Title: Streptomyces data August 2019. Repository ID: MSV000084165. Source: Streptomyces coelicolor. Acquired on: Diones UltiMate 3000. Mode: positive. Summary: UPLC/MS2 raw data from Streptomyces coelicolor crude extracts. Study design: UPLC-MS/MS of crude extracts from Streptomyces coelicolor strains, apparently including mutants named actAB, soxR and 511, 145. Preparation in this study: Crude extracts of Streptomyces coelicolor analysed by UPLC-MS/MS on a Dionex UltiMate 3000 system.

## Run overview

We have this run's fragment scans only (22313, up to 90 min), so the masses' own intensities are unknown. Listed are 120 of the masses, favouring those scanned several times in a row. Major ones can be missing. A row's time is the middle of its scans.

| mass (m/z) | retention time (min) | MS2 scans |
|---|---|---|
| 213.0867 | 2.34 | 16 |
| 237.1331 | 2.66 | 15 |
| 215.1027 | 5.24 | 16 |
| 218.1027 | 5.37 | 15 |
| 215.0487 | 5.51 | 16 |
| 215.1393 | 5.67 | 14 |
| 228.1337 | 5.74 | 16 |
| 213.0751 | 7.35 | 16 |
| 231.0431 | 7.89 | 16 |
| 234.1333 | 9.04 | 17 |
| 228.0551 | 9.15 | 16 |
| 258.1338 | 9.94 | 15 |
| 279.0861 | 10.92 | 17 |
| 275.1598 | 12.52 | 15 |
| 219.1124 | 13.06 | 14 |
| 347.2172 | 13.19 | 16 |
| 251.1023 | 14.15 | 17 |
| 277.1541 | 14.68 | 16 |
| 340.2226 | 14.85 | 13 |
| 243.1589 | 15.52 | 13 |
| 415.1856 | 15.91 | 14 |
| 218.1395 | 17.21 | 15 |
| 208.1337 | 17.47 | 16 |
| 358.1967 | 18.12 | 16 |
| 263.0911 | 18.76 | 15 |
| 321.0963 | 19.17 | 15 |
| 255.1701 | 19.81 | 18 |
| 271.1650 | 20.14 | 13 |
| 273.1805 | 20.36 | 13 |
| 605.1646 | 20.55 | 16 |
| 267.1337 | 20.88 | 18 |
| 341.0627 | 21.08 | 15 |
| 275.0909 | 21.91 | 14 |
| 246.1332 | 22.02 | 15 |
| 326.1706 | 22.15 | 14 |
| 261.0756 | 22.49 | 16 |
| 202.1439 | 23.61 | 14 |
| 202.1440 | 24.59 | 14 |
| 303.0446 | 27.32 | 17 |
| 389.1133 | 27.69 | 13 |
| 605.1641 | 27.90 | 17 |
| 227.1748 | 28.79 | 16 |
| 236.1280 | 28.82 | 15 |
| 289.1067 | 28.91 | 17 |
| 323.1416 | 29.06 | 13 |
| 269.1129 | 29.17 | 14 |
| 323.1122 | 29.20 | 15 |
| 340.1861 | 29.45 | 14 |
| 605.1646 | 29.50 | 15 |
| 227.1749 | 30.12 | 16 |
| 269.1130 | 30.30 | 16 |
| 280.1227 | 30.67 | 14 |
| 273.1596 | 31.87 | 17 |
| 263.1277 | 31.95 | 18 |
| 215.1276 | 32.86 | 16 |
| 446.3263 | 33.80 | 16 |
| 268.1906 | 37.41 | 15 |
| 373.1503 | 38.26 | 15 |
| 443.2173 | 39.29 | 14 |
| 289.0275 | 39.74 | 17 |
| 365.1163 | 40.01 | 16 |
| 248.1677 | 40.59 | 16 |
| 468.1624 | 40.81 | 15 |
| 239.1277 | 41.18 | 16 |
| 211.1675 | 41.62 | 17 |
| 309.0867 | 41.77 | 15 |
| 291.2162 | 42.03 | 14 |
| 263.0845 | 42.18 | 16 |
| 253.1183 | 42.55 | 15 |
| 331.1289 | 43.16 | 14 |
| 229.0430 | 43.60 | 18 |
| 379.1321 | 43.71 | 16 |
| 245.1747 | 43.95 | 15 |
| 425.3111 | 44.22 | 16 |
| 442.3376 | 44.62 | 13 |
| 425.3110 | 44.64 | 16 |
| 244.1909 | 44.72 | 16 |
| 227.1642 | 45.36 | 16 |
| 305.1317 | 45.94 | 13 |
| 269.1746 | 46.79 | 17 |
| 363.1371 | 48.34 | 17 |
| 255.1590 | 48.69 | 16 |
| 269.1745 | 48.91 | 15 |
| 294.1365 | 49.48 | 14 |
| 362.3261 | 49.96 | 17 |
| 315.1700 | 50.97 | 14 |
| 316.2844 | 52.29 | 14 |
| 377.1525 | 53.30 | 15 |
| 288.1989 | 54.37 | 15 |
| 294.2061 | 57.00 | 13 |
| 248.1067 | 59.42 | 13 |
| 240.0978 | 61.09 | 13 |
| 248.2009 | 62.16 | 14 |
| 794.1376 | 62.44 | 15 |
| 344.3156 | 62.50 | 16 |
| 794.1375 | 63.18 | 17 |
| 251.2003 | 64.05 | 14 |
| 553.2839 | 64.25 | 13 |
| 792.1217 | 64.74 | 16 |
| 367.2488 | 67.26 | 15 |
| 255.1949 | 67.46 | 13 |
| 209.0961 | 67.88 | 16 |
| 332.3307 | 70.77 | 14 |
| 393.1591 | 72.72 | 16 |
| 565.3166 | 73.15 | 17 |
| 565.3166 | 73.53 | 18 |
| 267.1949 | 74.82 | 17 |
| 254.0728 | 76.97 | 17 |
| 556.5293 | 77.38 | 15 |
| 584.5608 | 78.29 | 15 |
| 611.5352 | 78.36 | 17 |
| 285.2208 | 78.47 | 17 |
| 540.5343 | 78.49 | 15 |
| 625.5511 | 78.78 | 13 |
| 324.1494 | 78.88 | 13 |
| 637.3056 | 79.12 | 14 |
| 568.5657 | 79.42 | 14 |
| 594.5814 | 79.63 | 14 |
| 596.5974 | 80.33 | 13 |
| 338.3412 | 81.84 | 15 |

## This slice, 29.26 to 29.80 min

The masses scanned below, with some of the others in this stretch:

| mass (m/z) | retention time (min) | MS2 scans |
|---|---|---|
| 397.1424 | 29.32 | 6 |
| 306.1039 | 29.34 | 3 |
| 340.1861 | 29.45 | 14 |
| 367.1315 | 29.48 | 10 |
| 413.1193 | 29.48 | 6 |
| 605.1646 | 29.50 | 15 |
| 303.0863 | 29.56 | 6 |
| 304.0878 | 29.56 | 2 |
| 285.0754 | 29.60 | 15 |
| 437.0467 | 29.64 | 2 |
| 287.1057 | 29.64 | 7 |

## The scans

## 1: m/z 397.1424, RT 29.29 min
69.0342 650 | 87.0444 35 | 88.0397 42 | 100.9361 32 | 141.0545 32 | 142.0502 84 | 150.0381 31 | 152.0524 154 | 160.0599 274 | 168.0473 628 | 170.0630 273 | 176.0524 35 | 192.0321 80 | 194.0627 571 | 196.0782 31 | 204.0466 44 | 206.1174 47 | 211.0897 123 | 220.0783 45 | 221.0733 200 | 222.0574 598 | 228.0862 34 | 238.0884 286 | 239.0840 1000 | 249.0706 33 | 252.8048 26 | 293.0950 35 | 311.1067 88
C18H25N2O6S+; most likely C18H24N2O6S as [M+H]+. No structure assigned.
Assigned peaks:
  m/z 311.1067 C14H19N2O4S+ (loss of C4H6O2)
  m/z 239.0840 C11H15N2O2S+ (loss of C7H10O4)
  m/z 238.0884 C12H16NO2S+ (loss of C6H9NO4)
  m/z 222.0574 C11H12NO2S+ (loss of C7H13NO4)
  m/z 221.0733 C11H13N2OS+ (loss of C7H12O5)
  m/z 220.0783 C12H14NOS+ (loss of C6H11NO5)
  m/z 211.0897 C10H15N2OS+ (loss of C8H10O5)
  m/z 206.1174 C12H16NO2+ (loss of C6H9NO4S)
  m/z 204.0466 C11H10NOS+ (loss of C7H15NO5)
  m/z 194.0627 C10H12NOS+
  m/z 192.0321 C6H10NO4S+
  m/z 170.0630 C8H12NOS+
  m/z 168.0473 C8H10NOS+
  m/z 160.0599 C6H10NO4+
  m/z 152.0524 C8H10NS+
  m/z 142.0502 C6H8NO3+
  m/z 88.0397 C3H6NO2+
  m/z 69.0342 C4H5O+

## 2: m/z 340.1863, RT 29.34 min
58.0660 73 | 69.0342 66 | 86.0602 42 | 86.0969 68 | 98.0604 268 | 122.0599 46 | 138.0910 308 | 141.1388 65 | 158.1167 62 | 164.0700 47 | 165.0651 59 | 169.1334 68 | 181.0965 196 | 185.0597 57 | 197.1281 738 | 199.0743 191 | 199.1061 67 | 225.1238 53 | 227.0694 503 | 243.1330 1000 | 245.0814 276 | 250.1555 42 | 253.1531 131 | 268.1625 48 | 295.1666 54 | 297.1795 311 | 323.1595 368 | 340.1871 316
Composition C16H26N3O5+; not identified further.
Assigned peaks:
  m/z 340.1871 C16H26N3O5+ (precursor)
  m/z 323.1595 C16H23N2O5+ (loss of NH3)
  m/z 297.1795 C15H25N2O4+ (loss of HNCO)
  m/z 253.1531 C13H21N2O3+ (loss of C3H5NO2)
  m/z 243.1330 C11H19N2O4+ (loss of C5H7NO)
  m/z 225.1238 C11H17N2O3+ (loss of C5H9NO2)
  m/z 199.1061 C9H15N2O3+ (loss of C7H11NO2)
  m/z 199.0743 C13H11O2+
  m/z 197.1281 C10H17N2O2+ (loss of C6H9NO3)
  m/z 185.0597 C12H9O2+
  m/z 181.0965 C9H13N2O2+ (loss of C7H13NO3)
  m/z 169.1334 C9H17N2O+ (loss of C7H9NO4)
  m/z 165.0651 C8H9N2O2+ (loss of C8H17NO3)
  m/z 164.0700 C9H10NO2+ (loss of C7H16N2O3)
  m/z 158.1167 C8H16NO2+ (loss of C8H10N2O3)
  m/z 141.1388 C8H17N2+ (loss of C8H9NO5)
  m/z 138.0910 C8H12NO+
  m/z 122.0599 C7H8NO+
  m/z 98.0604 C5H8NO+
  m/z 86.0969 C5H12N+
  m/z 86.0602 C4H8NO+
  m/z 69.0342 C4H5O+
  m/z 58.0660 C3H8N+

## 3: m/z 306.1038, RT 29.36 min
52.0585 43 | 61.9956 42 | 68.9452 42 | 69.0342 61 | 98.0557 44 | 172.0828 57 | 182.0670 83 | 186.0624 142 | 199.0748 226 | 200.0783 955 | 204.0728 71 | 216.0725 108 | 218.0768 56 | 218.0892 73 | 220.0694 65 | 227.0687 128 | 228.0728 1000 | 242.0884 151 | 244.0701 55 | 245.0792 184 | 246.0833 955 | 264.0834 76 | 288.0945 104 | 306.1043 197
Tentative composition C12H17N3NaO5+.
Assigned peaks:
  m/z 306.1043 C12H17N3NaO5+ (precursor)
  m/z 288.0945 C12H15N3NaO4+ (loss of H2O)
  m/z 264.0834 C11H15NNaO5+ (loss of CH2N2)
  m/z 246.0833 C10H13N3NaO3+ (loss of C2H4O2)
  m/z 242.0884 C11H13N3NaO2+ (loss of CH2O2 + H2O)
  m/z 228.0728 C10H11N3NaO2+ (loss of C2H6O3)
  m/z 220.0694 C8H11N3NaO3+ (loss of C4H6O2)
  m/z 218.0892 C9H13N3NaO2+ (loss of C3H4O3)
  m/z 216.0725 C9H11N3NaO2+ (loss of C3H6O3)
  m/z 204.0728 C8H11N3NaO2+ (loss of C4H6O3)
  m/z 200.0783 C9H11N3NaO+ (loss of C3H6O4)
  m/z 199.0748 C11H9N3O+•
  m/z 186.0624 C8H9N3NaO+ (loss of C4H8O4)
  m/z 69.0342 C4H5O+

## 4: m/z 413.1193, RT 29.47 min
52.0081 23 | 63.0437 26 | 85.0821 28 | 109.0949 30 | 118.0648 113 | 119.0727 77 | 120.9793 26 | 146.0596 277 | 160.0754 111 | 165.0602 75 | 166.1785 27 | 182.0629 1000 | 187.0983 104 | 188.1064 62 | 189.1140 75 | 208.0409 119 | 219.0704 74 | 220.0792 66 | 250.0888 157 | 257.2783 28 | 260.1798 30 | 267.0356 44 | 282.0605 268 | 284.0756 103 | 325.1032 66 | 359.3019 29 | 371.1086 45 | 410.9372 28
Tentative composition C18H25N2O5S2+.
Assigned peaks:
  m/z 371.1086 C16H23N2O4S2+ (loss of C2H2O)
  m/z 325.1032 C15H21N2O2S2+ (loss of C3H4O3)
  m/z 284.0756 C13H18NO2S2+ (loss of C5H7NO3)
  m/z 282.0605 C13H16NO2S2+ (loss of C5H9NO3)
  m/z 267.0356 C9H15O5S2+ (loss of C9H10N2)
  m/z 250.0888 C13H16NO2S+ (loss of C5H9NO3S)
  m/z 220.0792 C12H14NOS+ (loss of C6H11NO4S)
  m/z 208.0409 C10H10NO2S+
  m/z 188.1064 C12H14NO+
  m/z 187.0983 C12H13NO+•
  m/z 182.0629 C9H12NOS+
  m/z 160.0754 C10H10NO+
  m/z 146.0596 C9H8NO+
  m/z 118.0648 C8H8N+

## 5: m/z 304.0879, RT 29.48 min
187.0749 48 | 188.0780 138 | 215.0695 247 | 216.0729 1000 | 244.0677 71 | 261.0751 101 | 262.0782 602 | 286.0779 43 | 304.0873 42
Tentative composition C16H15O6+. The selected precursor is its M+1 isotope peak.

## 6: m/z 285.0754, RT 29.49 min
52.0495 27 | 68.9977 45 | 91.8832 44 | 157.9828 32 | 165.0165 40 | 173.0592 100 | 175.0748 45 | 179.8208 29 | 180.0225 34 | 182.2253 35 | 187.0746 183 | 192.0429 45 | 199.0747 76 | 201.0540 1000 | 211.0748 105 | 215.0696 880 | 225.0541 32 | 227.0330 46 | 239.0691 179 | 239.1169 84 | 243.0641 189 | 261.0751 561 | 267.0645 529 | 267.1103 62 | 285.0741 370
[M+H]+ of C16H12O5; probably Cc1cc(O)c2c(O)cccc2c1-c1cc(=O)cc(O)o1 or a near isomer.
Ranked candidates for C16H12O5 [M+H]+:
  Cc1cc(O)c2c(O)cccc2c1-c1cc(=O)cc(O)o1: 29%
  5-[(4-hydroxy-6-oxopyran-2-yl)methyl]-2-methylchromen-4-one, Cc1cc(=O)c2c(Cc3cc(O)cc(=O)o3)cccc2o1: 14%
  none of these: 57%
Assigned peaks:
  m/z 285.0741 C16H13O5+ (precursor)
  m/z 267.0645 C16H11O4+ (loss of H2O)
  m/z 243.0641 C14H11O4+ (loss of C2H2O)
  m/z 239.0691 C15H11O3+ (loss of CH2O2)
  m/z 227.0330 C13H7O4+ (loss of C3H6O)
  m/z 215.0696 C13H11O3+ (loss of C3H2O2)
  m/z 211.0748 C14H11O2+ (loss of C2H2O3)
  m/z 201.0540 C12H9O3+ (loss of C4H4O2)
  m/z 199.0747 C13H11O2+ (loss of C3H2O3)
  m/z 187.0746 C12H11O2+ (loss of C4H2O3)
  m/z 173.0592 C11H9O2+ (loss of C5H4O3)
  m/z 68.9977 C3HO2+

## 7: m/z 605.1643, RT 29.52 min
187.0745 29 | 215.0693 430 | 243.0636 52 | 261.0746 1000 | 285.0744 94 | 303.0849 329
Tentative composition C32H29O12+.
Assigned peaks:
  m/z 303.0849 C16H15O6+
  m/z 285.0744 C16H13O5+
  m/z 261.0746 C14H13O5+
  m/z 243.0636 C14H11O4+
  m/z 215.0693 C13H11O3+

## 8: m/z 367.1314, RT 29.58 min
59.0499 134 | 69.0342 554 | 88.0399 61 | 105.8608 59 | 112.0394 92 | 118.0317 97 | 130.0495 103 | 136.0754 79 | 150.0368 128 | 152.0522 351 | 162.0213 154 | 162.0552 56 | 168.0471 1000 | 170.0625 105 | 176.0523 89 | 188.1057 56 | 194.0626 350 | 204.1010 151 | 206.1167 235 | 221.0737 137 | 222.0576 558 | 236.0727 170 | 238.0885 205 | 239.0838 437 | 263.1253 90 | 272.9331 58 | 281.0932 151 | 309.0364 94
C17H23N2O5S+; most likely C17H22N2O5S as [M+H]+. No structure assigned. Likely class: Carboxylic acids and derivatives.
Assigned peaks:
  m/z 281.0932 C13H17N2O3S+ (loss of C4H6O2)
  m/z 239.0838 C11H15N2O2S+ (loss of C6H8O3)
  m/z 238.0885 C12H16NO2S+ (loss of C5H7NO3)
  m/z 236.0727 C12H14NO2S+ (loss of C5H9NO3)
  m/z 222.0576 C11H12NO2S+ (loss of C6H11NO3)
  m/z 221.0737 C11H13N2OS+ (loss of C6H10O4)
  m/z 206.1167 C12H16NO2+ (loss of C5H7NO3S)
  m/z 204.1010 C12H14NO2+ (loss of C5H9NO3S)
  m/z 194.0626 C10H12NOS+ (loss of C7H11NO4)
  m/z 188.1057 C12H14NO+ (loss of C5H9NO4S)
  m/z 176.0523 C10H10NS+ (loss of C7H13NO5)
  m/z 170.0625 C8H12NOS+ (loss of C9H11NO4)
  m/z 168.0471 C8H10NOS+ (loss of C9H13NO4)
  m/z 162.0552 C9H8NO2+
  m/z 162.0213 C5H8NO3S+
  m/z 152.0522 C8H10NS+
  m/z 150.0368 C8H8NS+
  m/z 136.0754 C8H10NO+
  m/z 130.0495 C5H8NO3+
  m/z 118.0317 C4H8NOS+
  m/z 112.0394 C5H6NO2+
  m/z 88.0399 C3H6NO2+
  m/z 69.0342 C4H5O+
  m/z 59.0499 C3H7O+

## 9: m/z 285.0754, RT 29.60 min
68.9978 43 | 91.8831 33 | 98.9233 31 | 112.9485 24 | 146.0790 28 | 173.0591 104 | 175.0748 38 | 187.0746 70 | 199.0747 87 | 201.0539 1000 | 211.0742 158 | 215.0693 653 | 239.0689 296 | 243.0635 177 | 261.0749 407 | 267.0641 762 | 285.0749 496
Tentative: 2-(4,5-dihydroxy-2-methylnaphthalen-1-yl)-6-hydroxypyran-4-one (C16H12O5, [M+H]+), Cc1cc(O)c2c(O)cccc2c1-c1cc(=O)cc(O)o1, or a close isomer. Could also be Dehydromutactin (Cc1cc(O)c2c(O)cccc2c1-c1cc(O)cc(=O)o1).
Assigned peaks:
  m/z 285.0749 C16H13O5+ (precursor)
  m/z 267.0641 C16H11O4+ (loss of H2O)
  m/z 243.0635 C14H11O4+ (loss of C2H2O)
  m/z 239.0689 C15H11O3+ (loss of CH2O2)
  m/z 215.0693 C13H11O3+ (loss of C3H2O2)
  m/z 211.0742 C14H11O2+ (loss of C2H2O3)
  m/z 201.0539 C12H9O3+ (loss of C4H4O2)
  m/z 199.0747 C13H11O2+ (loss of C3H2O3)
  m/z 173.0591 C11H9O2+ (loss of C5H4O3)
  m/z 68.9978 C3HO2+

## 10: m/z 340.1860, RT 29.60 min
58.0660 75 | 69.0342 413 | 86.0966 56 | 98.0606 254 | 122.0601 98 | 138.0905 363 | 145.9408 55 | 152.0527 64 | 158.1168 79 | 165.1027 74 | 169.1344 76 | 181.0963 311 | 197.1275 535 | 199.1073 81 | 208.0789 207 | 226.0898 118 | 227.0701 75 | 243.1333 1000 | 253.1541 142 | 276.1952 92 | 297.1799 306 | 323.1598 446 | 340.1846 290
Composition C16H26N3O5+; not identified further.
Assigned peaks:
  m/z 340.1846 C16H26N3O5+ (precursor)
  m/z 323.1598 C16H23N2O5+ (loss of NH3)
  m/z 297.1799 C15H25N2O4+ (loss of HNCO)
  m/z 253.1541 C13H21N2O3+ (loss of C3H5NO2)
  m/z 243.1333 C11H19N2O4+ (loss of C5H7NO)
  m/z 199.1073 C9H15N2O3+ (loss of C7H11NO2)
  m/z 197.1275 C10H17N2O2+ (loss of C6H9NO3)
  m/z 181.0963 C9H13N2O2+ (loss of C7H13NO3)
  m/z 165.1027 C9H13N2O+ (loss of C7H13NO4)
  m/z 158.1168 C8H16NO2+ (loss of C8H10N2O3)
  m/z 138.0905 C8H12NO+
  m/z 122.0601 C7H8NO+
  m/z 98.0606 C5H8NO+
  m/z 86.0966 C5H12N+
  m/z 69.0342 C4H5O+
  m/z 58.0660 C3H8N+

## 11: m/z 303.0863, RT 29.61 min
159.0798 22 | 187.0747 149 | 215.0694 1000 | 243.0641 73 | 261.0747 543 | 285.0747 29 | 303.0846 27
Composition C16H15O6+; not identified further.
Assigned peaks:
  m/z 303.0846 C16H15O6+ (precursor)
  m/z 261.0747 C14H13O5+ (loss of C2H2O)
  m/z 243.0641 C14H11O4+ (loss of C2H4O2)
  m/z 215.0694 C13H11O3+ (loss of C3H4O3)
  m/z 187.0747 C12H11O2+ (loss of C4H4O4)

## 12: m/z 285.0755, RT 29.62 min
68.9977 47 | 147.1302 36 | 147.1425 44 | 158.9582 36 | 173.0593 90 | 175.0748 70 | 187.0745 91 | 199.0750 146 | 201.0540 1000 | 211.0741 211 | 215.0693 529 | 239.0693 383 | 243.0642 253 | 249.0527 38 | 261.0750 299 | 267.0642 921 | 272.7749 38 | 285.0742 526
Tentative: 2-(4,5-dihydroxy-2-methylnaphthalen-1-yl)-6-hydroxypyran-4-one (C16H12O5, [M+H]+), Cc1cc(O)c2c(O)cccc2c1-c1cc(=O)cc(O)o1, or a close isomer. The isomer Dehydromutactin (Cc1cc(O)c2c(O)cccc2c1-c1cc(O)cc(=O)o1) fits about as well.
Assigned peaks:
  m/z 285.0742 C16H13O5+ (precursor)
  m/z 267.0642 C16H11O4+ (loss of H2O)
  m/z 249.0527 C16H9O3+ (loss of 2 H2O)
  m/z 243.0642 C14H11O4+ (loss of C2H2O)
  m/z 239.0693 C15H11O3+ (loss of CH2O2)
  m/z 215.0693 C13H11O3+ (loss of C3H2O2)
  m/z 211.0741 C14H11O2+ (loss of C2H2O3)
  m/z 201.0540 C12H9O3+ (loss of C4H4O2)
  m/z 199.0750 C13H11O2+ (loss of C3H2O3)
  m/z 173.0593 C11H9O2+ (loss of C5H4O3)
  m/z 68.9977 C3HO2+

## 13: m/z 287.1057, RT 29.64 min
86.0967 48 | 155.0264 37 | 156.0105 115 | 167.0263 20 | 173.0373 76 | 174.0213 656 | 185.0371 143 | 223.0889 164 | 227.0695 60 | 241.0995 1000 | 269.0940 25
Formula C12H18N2O4S ([M+H]+), rings plus double bonds: 5. No structure assigned.
Assigned peaks:
  m/z 241.0995 C11H17N2O2S+ (loss of CH2O2)
  m/z 223.0889 C11H15N2OS+ (loss of CH2O2 + H2O)
  m/z 185.0371 C7H9N2O2S+ (loss of C5H10O2)
  m/z 174.0213 C6H8NO3S+ (loss of C6H11NO)
  m/z 173.0373 C6H9N2O2S+ (loss of C6H10O2)
  m/z 156.0105 C6H6NO2S+ (loss of C6H13NO2)
  m/z 86.0967 C5H12N+

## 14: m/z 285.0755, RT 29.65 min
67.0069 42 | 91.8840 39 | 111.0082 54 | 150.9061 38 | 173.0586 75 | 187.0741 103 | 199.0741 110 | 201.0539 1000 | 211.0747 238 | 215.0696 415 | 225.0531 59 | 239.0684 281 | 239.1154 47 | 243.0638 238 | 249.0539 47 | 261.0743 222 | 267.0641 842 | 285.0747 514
Tentative: 2-(4,5-dihydroxy-2-methylnaphthalen-1-yl)-6-hydroxypyran-4-one (C16H12O5, [M+H]+), Cc1cc(O)c2c(O)cccc2c1-c1cc(=O)cc(O)o1, or a close isomer. The isomer Dehydromutactin (Cc1cc(O)c2c(O)cccc2c1-c1cc(O)cc(=O)o1) fits about as well. Class: Benzenoids > Naphthalenes.
Assigned peaks:
  m/z 285.0747 C16H13O5+ (precursor)
  m/z 267.0641 C16H11O4+ (loss of H2O)
  m/z 249.0539 C16H9O3+ (loss of 2 H2O)
  m/z 243.0638 C14H11O4+ (loss of C2H2O)
  m/z 239.0684 C15H11O3+ (loss of CH2O2)
  m/z 225.0531 C14H9O3+ (loss of C2H4O2)
  m/z 215.0696 C13H11O3+ (loss of C3H2O2)
  m/z 211.0747 C14H11O2+ (loss of C2H2O3)
  m/z 201.0539 C12H9O3+ (loss of C4H4O2)
  m/z 199.0741 C13H11O2+ (loss of C3H2O3)
  m/z 173.0586 C11H9O2+ (loss of C5H4O3)
  m/z 111.0082 C5H3O3+ (loss of C11H10O2)

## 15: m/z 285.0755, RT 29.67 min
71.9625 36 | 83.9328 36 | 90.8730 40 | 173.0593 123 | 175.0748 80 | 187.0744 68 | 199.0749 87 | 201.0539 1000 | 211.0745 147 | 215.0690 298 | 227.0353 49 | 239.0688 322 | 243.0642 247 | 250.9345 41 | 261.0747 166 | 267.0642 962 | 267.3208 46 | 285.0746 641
Tentative: 2-(4,5-dihydroxy-2-methylnaphthalen-1-yl)-6-hydroxypyran-4-one (C16H12O5, [M+H]+), Cc1cc(O)c2c(O)cccc2c1-c1cc(=O)cc(O)o1, or a close isomer. The isomer Dehydromutactin (Cc1cc(O)c2c(O)cccc2c1-c1cc(O)cc(=O)o1) fits about as well.
Assigned peaks:
  m/z 285.0746 C16H13O5+ (precursor)
  m/z 267.0642 C16H11O4+ (loss of H2O)
  m/z 243.0642 C14H11O4+ (loss of C2H2O)
  m/z 239.0688 C15H11O3+ (loss of CH2O2)
  m/z 215.0690 C13H11O3+ (loss of C3H2O2)
  m/z 211.0745 C14H11O2+ (loss of C2H2O3)
  m/z 201.0539 C12H9O3+ (loss of C4H4O2)
  m/z 199.0749 C13H11O2+ (loss of C3H2O3)
  m/z 173.0593 C11H9O2+ (loss of C5H4O3)

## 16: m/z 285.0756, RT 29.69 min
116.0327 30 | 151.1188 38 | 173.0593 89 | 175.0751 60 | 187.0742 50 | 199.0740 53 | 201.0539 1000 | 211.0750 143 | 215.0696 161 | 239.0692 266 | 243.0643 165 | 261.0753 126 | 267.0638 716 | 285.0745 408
C16H12O5, [M+H]+: 2-(4,5-dihydroxy-2-methylnaphthalen-1-yl)-6-hydroxypyran-4-one or an isomer (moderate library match). Cc1cc(O)c2c(O)cccc2c1-c1cc(=O)cc(O)o1 The spectrum does not separate it from Dehydromutactin (Cc1cc(O)c2c(O)cccc2c1-c1cc(O)cc(=O)o1).
Assigned peaks:
  m/z 285.0745 C16H13O5+ (precursor)
  m/z 267.0638 C16H11O4+ (loss of H2O)
  m/z 243.0643 C14H11O4+ (loss of C2H2O)
  m/z 239.0692 C15H11O3+ (loss of CH2O2)
  m/z 215.0696 C13H11O3+ (loss of C3H2O2)
  m/z 211.0750 C14H11O2+ (loss of C2H2O3)
  m/z 201.0539 C12H9O3+ (loss of C4H4O2)
  m/z 199.0740 C13H11O2+ (loss of C3H2O3)
  m/z 173.0593 C11H9O2+ (loss of C5H4O3)

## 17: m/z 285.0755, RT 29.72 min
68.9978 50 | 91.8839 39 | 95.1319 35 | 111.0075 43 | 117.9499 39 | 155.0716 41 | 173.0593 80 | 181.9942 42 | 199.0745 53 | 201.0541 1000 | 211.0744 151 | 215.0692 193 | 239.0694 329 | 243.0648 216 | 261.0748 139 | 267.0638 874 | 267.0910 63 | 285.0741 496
Formula C16H12O5, ion [M+H]+. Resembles 2-(4,5-dihydroxy-2-methylnaphthalen-1-yl)-6-hydroxypyran-4-one (Cc1cc(O)c2c(O)cccc2c1-c1cc(=O)cc(O)o1) but not peak for peak; possibly an isomer. The isomer Dehydromutactin (Cc1cc(O)c2c(O)cccc2c1-c1cc(O)cc(=O)o1) fits about as well. Compound class: Benzenoids > Naphthalenes.
Assigned peaks:
  m/z 285.0741 C16H13O5+ (precursor)
  m/z 267.0638 C16H11O4+ (loss of H2O)
  m/z 243.0648 C14H11O4+ (loss of C2H2O)
  m/z 239.0694 C15H11O3+ (loss of CH2O2)
  m/z 215.0692 C13H11O3+ (loss of C3H2O2)
  m/z 211.0744 C14H11O2+ (loss of C2H2O3)
  m/z 201.0541 C12H9O3+ (loss of C4H4O2)
  m/z 199.0745 C13H11O2+ (loss of C3H2O3)
  m/z 173.0593 C11H9O2+ (loss of C5H4O3)
  m/z 111.0075 C5H3O3+ (loss of C11H10O2)
  m/z 68.9978 C3HO2+

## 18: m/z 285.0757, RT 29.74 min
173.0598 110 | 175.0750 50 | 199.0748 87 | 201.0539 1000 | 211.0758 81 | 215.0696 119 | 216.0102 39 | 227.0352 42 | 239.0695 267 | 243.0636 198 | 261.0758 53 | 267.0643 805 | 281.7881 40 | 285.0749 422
C16H12O5, [M+H]+: 2-(4,5-dihydroxy-2-methylnaphthalen-1-yl)-6-hydroxypyran-4-one or an isomer (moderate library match). Cc1cc(O)c2c(O)cccc2c1-c1cc(=O)cc(O)o1 The isomer Dehydromutactin (Cc1cc(O)c2c(O)cccc2c1-c1cc(O)cc(=O)o1) fits about as well. Belongs to Benzenoids / Naphthalenes.
Assigned peaks:
  m/z 285.0749 C16H13O5+ (precursor)
  m/z 267.0643 C16H11O4+ (loss of H2O)
  m/z 243.0636 C14H11O4+ (loss of C2H2O)
  m/z 239.0695 C15H11O3+ (loss of CH2O2)
  m/z 215.0696 C13H11O3+ (loss of C3H2O2)
  m/z 211.0758 C14H11O2+ (loss of C2H2O3)
  m/z 201.0539 C12H9O3+ (loss of C4H4O2)
  m/z 199.0748 C13H11O2+ (loss of C3H2O3)
  m/z 173.0598 C11H9O2+ (loss of C5H4O3)

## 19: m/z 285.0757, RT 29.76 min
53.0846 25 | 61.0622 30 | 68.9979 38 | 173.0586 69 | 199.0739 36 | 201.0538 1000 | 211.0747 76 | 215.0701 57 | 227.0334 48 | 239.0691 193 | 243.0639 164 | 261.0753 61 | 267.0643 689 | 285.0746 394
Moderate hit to 2-(4,5-dihydroxy-2-methylnaphthalen-1-yl)-6-hydroxypyran-4-one, Cc1cc(O)c2c(O)cccc2c1-c1cc(=O)cc(O)o1; C16H12O5 as [M+H]+. The formula is firmer than the structure. Alternative with the same formula: Dehydromutactin (Cc1cc(O)c2c(O)cccc2c1-c1cc(O)cc(=O)o1).
Assigned peaks:
  m/z 285.0746 C16H13O5+ (precursor)
  m/z 267.0643 C16H11O4+ (loss of H2O)
  m/z 243.0639 C14H11O4+ (loss of C2H2O)
  m/z 239.0691 C15H11O3+ (loss of CH2O2)
  m/z 215.0701 C13H11O3+ (loss of C3H2O2)
  m/z 211.0747 C14H11O2+ (loss of C2H2O3)
  m/z 201.0538 C12H9O3+ (loss of C4H4O2)
  m/z 199.0739 C13H11O2+ (loss of C3H2O3)
  m/z 173.0586 C11H9O2+ (loss of C5H4O3)
  m/z 68.9979 C3HO2+

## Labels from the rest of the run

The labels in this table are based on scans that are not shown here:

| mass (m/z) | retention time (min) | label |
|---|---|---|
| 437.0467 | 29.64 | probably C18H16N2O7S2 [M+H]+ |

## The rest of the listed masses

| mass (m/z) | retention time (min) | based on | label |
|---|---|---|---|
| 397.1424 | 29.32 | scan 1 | probably C18H24N2O6S [M+H]+ |
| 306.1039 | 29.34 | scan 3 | tentatively C12H17N3NaO5+ |
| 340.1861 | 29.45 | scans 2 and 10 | C16H26N3O5+ |
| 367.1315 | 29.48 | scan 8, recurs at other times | probably C17H22N2O5S [M+H]+ (perhaps background, or a peak's tail) |
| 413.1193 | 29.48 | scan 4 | tentatively C18H25N2O5S2+ |
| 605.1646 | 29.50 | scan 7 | tentatively C32H29O12+ |
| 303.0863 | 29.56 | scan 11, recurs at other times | C16H15O6+ (perhaps background, or a peak's tail) |
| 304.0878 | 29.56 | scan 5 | perhaps an isotope peak of C16H15O6+ |
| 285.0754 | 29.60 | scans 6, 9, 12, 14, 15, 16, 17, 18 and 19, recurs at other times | likely Cc1cc(O)c2c(O)cccc2c1-c1cc(=O)cc(O)o1 or an isomer, C16H12O5 [M+H]+ (perhaps background, or a peak's tail) |
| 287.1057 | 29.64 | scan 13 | probably C12H18N2O4S [M+H]+ |